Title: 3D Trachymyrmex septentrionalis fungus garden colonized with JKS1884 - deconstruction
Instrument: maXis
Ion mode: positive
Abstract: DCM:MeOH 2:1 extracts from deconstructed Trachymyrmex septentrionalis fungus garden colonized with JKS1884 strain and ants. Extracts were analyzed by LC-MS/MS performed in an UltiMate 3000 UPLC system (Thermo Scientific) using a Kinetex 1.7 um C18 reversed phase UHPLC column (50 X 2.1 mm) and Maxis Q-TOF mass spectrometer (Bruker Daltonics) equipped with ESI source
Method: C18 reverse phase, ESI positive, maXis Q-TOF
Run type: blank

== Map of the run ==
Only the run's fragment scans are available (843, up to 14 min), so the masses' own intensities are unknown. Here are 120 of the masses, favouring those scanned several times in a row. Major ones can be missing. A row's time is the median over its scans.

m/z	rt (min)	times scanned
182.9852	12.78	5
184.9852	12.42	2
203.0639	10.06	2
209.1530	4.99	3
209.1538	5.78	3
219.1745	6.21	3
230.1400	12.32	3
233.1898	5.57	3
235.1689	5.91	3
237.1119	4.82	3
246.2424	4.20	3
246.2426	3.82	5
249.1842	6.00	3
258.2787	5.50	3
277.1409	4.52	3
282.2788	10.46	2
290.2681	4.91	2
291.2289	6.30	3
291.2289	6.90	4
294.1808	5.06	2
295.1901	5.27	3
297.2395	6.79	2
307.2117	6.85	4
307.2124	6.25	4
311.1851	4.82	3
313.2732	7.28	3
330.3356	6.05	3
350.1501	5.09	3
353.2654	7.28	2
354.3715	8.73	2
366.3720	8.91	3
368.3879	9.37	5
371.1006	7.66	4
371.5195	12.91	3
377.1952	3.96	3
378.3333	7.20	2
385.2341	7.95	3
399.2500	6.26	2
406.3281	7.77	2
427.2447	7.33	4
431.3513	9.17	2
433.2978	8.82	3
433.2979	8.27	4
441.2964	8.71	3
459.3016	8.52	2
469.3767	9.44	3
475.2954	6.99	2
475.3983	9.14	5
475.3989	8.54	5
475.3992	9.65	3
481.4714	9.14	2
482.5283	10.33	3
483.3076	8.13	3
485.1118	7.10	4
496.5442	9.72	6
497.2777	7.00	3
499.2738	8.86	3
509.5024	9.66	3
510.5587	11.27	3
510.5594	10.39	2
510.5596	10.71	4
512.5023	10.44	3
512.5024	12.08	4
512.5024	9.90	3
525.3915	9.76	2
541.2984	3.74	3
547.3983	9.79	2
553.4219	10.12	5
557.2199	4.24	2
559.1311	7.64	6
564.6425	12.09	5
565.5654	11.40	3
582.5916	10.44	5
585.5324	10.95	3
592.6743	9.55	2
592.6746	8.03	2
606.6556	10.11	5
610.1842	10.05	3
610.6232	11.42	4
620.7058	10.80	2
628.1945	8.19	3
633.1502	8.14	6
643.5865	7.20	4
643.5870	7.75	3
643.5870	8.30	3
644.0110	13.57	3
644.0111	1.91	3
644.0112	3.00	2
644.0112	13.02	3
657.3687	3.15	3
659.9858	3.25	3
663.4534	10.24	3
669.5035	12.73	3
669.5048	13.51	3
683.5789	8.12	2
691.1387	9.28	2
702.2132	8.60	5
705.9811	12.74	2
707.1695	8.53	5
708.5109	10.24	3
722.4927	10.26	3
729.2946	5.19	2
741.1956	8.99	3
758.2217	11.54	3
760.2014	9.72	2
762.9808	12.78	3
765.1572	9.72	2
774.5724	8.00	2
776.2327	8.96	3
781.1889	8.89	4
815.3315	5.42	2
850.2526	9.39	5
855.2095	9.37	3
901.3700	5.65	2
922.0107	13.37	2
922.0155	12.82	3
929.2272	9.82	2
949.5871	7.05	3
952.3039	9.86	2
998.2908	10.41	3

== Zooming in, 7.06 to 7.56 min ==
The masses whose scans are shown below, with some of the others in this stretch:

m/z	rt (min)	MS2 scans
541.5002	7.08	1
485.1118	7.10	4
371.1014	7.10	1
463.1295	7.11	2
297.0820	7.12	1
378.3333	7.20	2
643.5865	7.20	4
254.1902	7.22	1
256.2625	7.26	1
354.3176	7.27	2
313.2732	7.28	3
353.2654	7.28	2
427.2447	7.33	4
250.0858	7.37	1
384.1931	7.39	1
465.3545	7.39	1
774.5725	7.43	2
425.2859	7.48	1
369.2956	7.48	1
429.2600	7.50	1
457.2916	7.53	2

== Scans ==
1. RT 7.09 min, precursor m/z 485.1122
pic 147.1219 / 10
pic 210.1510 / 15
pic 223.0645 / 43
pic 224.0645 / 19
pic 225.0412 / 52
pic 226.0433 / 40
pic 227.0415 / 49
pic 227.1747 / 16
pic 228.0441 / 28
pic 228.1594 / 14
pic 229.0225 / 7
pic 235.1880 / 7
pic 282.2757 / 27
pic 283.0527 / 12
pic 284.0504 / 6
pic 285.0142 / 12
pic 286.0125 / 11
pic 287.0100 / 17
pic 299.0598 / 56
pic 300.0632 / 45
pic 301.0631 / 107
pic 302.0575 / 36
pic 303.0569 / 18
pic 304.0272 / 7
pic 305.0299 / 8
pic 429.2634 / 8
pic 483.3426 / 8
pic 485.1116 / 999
Reads as siloxane background ion. (p = 0.90)

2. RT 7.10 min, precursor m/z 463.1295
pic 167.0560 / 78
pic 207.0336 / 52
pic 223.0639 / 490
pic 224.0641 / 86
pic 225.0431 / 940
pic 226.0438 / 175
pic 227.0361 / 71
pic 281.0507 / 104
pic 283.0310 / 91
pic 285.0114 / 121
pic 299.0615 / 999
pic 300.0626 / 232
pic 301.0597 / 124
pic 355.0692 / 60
Unassigned.

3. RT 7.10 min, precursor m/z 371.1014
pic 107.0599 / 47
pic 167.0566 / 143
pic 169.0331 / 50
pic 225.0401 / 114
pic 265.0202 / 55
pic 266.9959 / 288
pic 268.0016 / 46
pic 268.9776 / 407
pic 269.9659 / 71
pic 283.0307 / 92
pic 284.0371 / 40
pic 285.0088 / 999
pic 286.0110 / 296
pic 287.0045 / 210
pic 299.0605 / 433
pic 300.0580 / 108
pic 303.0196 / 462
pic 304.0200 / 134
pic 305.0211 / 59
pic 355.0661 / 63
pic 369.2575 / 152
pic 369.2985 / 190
Reads as siloxane background ion. (p = 0.95)

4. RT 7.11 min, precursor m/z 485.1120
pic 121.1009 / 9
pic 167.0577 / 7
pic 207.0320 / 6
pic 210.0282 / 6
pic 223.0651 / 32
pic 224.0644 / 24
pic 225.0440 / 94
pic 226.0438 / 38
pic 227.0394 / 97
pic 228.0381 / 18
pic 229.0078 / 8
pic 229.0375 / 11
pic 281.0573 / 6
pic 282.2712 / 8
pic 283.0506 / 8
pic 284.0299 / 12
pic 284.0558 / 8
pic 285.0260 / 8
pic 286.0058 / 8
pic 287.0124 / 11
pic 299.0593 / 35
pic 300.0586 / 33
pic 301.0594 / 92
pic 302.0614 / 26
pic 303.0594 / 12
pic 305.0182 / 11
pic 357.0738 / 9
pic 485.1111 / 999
Reads as siloxane background ion. (p = 0.90)

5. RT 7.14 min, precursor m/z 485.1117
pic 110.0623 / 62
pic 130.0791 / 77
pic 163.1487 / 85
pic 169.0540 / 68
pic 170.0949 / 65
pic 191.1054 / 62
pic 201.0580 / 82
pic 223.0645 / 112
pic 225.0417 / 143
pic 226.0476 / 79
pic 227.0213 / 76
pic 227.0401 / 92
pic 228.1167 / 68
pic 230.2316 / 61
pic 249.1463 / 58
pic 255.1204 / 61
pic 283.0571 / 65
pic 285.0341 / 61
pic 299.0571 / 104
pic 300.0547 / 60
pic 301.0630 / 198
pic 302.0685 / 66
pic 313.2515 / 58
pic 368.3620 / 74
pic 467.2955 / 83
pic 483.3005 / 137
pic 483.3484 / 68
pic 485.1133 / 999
Ion formula probably C23H21F3N2NaO3S+. Another ion of the same compound would help confirm this. (p = 0.89).
Fragment ions:
  110.0623 C3H9FNO2+
  201.0580 C9H13O3S+
  485.1133 C23H21F3N2NaO3S+ precursor

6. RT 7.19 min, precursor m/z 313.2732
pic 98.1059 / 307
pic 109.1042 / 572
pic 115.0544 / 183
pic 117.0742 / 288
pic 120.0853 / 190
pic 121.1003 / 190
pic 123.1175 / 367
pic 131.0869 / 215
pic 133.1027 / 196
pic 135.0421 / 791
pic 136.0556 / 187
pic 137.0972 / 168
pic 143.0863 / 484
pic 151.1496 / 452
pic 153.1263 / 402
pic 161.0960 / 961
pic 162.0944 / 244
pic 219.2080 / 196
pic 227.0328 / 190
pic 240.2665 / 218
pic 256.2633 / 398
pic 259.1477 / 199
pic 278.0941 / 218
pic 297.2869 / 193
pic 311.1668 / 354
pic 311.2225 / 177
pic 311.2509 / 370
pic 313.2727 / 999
Ion formula probably C19H37O3+.

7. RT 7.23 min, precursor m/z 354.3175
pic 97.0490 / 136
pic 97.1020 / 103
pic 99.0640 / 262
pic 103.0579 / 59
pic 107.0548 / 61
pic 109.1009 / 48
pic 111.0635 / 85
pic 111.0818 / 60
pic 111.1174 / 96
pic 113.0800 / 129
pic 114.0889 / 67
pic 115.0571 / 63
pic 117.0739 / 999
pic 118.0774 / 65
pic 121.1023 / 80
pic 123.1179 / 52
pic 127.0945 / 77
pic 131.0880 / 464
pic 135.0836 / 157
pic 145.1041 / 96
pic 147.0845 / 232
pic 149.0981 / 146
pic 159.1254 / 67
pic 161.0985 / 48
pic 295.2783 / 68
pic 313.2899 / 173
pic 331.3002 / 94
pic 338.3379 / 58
By mass alone: 123.1179 C9H15+, 121.1023 C9H13+, 111.1174 C8H15+, 97.1020 C7H13+.

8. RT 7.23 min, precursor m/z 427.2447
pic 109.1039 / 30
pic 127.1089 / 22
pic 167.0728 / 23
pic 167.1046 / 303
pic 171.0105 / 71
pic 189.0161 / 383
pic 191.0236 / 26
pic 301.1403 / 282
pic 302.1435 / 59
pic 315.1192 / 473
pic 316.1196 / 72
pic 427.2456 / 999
Likely formula C24H36O5 ([M+Na]+, ion C24H36NaO5+). (p = 0.95). Likely class: Benzene and substituted derivatives.
Structure candidates for C24H36O5 [M+Na]+, most likely first:
  CCCCC(CC)COC(=O)c1ccccc1C(=O)OCC(CC)CCC(C)=O (in silico) (0.08)
  2-O-octanoyl 1-O-octyl benzene-1,2-dicarboxylate, CCCCCCCCOC(=O)c1ccccc1C(=O)OC(=O)CCCCCCC (0.05)
  other (0.87)
Fragment ions:
  167.1046 C8H16NaO2+
  189.0161 C8H6NaO4+
  301.1403 C16H22NaO4+
  315.1192 C16H20NaO5+
  427.2456 C24H36NaO5+ precursor

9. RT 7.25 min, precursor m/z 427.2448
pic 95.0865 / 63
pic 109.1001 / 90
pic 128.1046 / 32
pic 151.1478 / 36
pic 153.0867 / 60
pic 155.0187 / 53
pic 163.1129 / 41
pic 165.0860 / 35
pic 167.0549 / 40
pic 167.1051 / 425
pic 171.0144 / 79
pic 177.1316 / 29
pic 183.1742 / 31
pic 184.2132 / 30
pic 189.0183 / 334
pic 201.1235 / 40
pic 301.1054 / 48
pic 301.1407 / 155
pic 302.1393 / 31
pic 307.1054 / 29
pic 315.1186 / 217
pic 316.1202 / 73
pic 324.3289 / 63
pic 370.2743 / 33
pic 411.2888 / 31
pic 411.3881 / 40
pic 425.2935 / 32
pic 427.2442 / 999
Ion formula probably C24H36NaO5+. (p = 0.60).
Fragment ions:
  95.0865 C7H11+
  151.1478 C11H19+
  163.1129 C11H15O+
  167.1051 C8H16NaO2+
  183.1742 C12H23O+
  301.1054 C15H18NaO5+
  301.1407 C16H22NaO4+
  427.2442 C24H36NaO5+ precursor

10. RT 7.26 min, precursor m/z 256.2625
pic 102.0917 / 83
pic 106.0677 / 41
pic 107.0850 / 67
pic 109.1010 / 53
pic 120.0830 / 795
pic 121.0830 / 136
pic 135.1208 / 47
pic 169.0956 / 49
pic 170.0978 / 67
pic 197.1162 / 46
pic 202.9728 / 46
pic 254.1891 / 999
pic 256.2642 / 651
Ion formula probably C16H34NO+. This scan alone may not settle the call. Much of the strong signal is not assigned to this ion.

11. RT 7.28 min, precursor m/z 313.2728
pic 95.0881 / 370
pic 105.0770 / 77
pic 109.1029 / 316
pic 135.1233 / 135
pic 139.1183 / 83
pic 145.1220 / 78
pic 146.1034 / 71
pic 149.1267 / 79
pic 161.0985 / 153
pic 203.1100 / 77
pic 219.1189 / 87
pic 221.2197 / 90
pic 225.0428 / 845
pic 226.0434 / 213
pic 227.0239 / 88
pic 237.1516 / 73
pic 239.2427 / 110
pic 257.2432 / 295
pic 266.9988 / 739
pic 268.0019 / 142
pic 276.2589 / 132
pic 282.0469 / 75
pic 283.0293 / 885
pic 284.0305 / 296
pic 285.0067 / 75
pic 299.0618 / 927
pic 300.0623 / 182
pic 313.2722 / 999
Ion formula probably C19H37O3+. This scan alone may not settle the call. Much of the strong signal is not assigned to this ion.

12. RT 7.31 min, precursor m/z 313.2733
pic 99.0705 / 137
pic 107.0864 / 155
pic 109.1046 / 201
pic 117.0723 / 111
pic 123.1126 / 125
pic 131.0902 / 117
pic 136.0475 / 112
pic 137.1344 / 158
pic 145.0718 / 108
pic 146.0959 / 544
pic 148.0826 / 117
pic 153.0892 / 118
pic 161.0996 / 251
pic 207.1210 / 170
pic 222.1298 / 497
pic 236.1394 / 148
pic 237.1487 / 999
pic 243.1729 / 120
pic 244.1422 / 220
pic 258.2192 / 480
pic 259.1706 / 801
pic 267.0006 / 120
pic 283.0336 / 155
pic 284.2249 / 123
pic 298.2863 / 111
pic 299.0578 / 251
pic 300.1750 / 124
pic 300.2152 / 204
Ion formula probably C19H37O3+. Much of the strong signal is not assigned to this ion.

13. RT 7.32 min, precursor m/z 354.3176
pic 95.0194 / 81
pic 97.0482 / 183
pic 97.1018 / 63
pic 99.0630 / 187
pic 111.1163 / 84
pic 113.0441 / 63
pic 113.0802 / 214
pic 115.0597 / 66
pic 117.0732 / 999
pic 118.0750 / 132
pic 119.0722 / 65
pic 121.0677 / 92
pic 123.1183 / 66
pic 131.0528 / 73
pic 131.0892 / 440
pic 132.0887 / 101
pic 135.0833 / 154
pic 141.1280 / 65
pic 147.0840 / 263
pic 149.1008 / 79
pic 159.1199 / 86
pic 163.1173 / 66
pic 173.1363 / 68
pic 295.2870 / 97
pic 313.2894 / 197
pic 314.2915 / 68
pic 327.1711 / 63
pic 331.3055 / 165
By mass alone: 141.1280 C9H17O+, 111.1163 C8H15+, 97.1018 C7H13+.

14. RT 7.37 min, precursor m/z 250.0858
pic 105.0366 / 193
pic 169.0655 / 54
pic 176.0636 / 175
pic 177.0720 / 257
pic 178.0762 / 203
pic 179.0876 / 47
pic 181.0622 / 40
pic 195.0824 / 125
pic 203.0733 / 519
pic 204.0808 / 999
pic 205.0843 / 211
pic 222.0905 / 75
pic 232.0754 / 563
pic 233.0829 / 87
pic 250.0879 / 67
Ion formula probably C16H12NO2+. This spectrum alone may not be enough to confirm it. (p = 0.51).
Fragment ions:
  169.0655 C12H9O+ (C4H3NO lost)
  203.0733 C15H9N+•
  204.0808 C15H10N+ (CH2O2 lost)
  222.0905 C15H12NO+ (CO lost)
  232.0754 C16H10NO+ (H2O lost)
  250.0879 C16H12NO2+ precursor

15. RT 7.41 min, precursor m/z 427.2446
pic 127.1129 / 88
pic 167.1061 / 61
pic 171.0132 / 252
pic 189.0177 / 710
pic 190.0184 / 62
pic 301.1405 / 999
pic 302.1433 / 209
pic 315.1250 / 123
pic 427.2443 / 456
Ion formula probably C24H36NaO5+. This scan alone may not settle the call. (p = 0.72).
Fragment ions:
  127.1129 C8H15O+
  167.1061 C10H15O2+
  301.1405 C16H22NaO4+
  427.2443 C24H36NaO5+ precursor

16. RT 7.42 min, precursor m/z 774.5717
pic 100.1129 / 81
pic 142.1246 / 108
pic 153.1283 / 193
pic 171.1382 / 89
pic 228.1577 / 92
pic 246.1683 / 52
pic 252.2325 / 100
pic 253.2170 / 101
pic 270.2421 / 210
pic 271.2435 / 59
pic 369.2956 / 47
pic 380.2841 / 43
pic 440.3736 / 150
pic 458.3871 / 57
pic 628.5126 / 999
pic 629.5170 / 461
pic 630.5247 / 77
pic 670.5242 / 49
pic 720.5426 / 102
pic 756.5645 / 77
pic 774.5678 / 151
Tentatively Rhizoleucinoside, CCCCCCCC(CC(=O)NC(CO)CC(C)C)OC(=O)CC(CCCCCCC)OC(=O)CC(CCCCCCC)OC1OC(C)C(O)C(O)C1O or a related isomer (C42H79NO11, [M+H]+). (p = 0.58). Likely class: Fatty Acyls.
Fragment ions:
  100.1129 C6H14N+
  153.1283 C10H17O+
  171.1382 C10H19O2+
  252.2325 C16H30NO+
  253.2170 C16H29O2+
  270.2421 C16H32NO2+
  440.3736 C26H50NO4+
  458.3871 C26H52NO5+
  628.5126 C36H70NO7+
  670.5242 C38H72NO8+
  720.5426 C42H74NO8+ (3 H2O lost)
  756.5645 C42H78NO10+ (H2O lost)
  774.5678 C42H80NO11+ precursor

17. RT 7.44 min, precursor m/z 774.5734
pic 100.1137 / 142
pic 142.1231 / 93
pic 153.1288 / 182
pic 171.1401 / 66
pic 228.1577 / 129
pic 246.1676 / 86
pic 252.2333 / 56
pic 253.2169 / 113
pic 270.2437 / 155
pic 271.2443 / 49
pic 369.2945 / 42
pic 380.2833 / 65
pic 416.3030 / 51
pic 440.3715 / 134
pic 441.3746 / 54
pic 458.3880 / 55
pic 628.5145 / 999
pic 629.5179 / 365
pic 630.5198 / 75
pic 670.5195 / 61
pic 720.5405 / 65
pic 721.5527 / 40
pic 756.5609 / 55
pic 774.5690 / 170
Tentatively Rhizoleucinoside, CCCCCCCC(CC(=O)NC(CO)CC(C)C)OC(=O)CC(CCCCCCC)OC(=O)CC(CCCCCCC)OC1OC(C)C(O)C(O)C1O or a related isomer (C42H79NO11, [M+H]+). (p = 0.58). Likely class: Fatty Acyls.
Fragment ions:
  142.1231 C8H16NO+
  252.2333 C16H30NO+
  253.2169 C16H29O2+
  270.2437 C16H32NO2+
  416.3030 C22H42NO6+
  628.5145 C36H70NO7+
  720.5405 C42H74NO8+ (3 H2O lost)
  756.5609 C42H78NO10+ (H2O lost)
  774.5690 C42H80NO11+ precursor

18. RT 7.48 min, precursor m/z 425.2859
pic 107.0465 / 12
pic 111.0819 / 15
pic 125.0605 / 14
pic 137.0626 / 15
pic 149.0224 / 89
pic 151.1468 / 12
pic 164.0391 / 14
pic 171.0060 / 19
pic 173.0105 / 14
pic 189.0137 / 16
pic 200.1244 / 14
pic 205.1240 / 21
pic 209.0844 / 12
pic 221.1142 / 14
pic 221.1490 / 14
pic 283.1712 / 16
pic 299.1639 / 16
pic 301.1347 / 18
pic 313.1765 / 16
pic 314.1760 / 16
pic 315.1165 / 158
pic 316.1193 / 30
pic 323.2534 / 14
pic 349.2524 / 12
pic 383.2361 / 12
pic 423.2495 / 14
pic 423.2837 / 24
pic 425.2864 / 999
By mass alone: 125.0605 C7H9O2+.

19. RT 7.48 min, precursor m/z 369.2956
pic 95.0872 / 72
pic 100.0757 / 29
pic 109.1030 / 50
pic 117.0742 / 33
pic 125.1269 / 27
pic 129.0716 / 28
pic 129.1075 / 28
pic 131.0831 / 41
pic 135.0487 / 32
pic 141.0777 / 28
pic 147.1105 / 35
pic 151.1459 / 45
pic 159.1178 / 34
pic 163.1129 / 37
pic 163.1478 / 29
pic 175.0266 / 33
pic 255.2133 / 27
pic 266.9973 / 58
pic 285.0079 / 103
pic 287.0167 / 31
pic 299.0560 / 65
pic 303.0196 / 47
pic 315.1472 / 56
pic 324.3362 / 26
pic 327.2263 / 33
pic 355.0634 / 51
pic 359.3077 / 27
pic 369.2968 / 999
By mass alone: 163.1478 C12H19+, 163.1129 C11H15O+, 159.1178 C12H15+.

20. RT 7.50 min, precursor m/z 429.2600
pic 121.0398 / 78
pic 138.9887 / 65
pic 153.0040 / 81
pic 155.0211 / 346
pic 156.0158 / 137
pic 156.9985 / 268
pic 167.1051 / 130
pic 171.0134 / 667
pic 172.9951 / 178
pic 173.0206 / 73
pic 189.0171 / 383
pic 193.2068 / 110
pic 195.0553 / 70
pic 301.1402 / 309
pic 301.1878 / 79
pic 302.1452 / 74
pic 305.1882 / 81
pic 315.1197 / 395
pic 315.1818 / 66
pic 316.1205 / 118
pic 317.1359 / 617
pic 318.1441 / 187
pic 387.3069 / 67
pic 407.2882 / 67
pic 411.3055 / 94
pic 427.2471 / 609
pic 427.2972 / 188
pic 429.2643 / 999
Ion formula probably C24H38NaO5+.

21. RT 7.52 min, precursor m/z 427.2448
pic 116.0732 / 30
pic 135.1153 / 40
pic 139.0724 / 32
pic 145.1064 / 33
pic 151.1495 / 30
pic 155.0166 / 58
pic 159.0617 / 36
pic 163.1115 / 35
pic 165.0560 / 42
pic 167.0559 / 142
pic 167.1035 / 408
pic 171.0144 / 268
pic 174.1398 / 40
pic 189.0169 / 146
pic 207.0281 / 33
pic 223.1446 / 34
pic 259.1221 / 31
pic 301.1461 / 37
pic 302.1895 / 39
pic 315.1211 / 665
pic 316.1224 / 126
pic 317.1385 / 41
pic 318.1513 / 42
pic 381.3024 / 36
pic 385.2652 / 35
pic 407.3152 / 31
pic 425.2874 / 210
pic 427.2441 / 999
Ion formula probably C24H36NaO5+.

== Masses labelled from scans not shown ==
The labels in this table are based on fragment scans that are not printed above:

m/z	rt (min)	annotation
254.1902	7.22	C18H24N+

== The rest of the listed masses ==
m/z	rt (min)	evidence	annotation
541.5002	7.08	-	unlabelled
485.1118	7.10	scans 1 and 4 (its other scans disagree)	probably a siloxane background ion
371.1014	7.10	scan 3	probably a siloxane background ion
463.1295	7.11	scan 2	unlabelled
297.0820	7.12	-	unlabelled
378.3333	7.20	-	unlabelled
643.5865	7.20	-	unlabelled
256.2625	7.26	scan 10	tentatively C16H34NO+ (the spectrum may be mixed)
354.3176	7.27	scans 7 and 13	unlabelled
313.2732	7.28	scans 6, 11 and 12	tentatively C19H37O3+
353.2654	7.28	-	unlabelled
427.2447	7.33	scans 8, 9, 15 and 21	probably C24H36O5 [M+Na]+
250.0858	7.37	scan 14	tentatively C16H12NO2+
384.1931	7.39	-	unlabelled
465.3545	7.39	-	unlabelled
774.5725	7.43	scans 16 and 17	tentatively Rhizoleucinoside or an isomer, C42H79NO11 [M+H]+
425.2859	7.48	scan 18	unlabelled
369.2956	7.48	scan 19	unlabelled
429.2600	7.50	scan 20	tentatively C24H38NaO5+
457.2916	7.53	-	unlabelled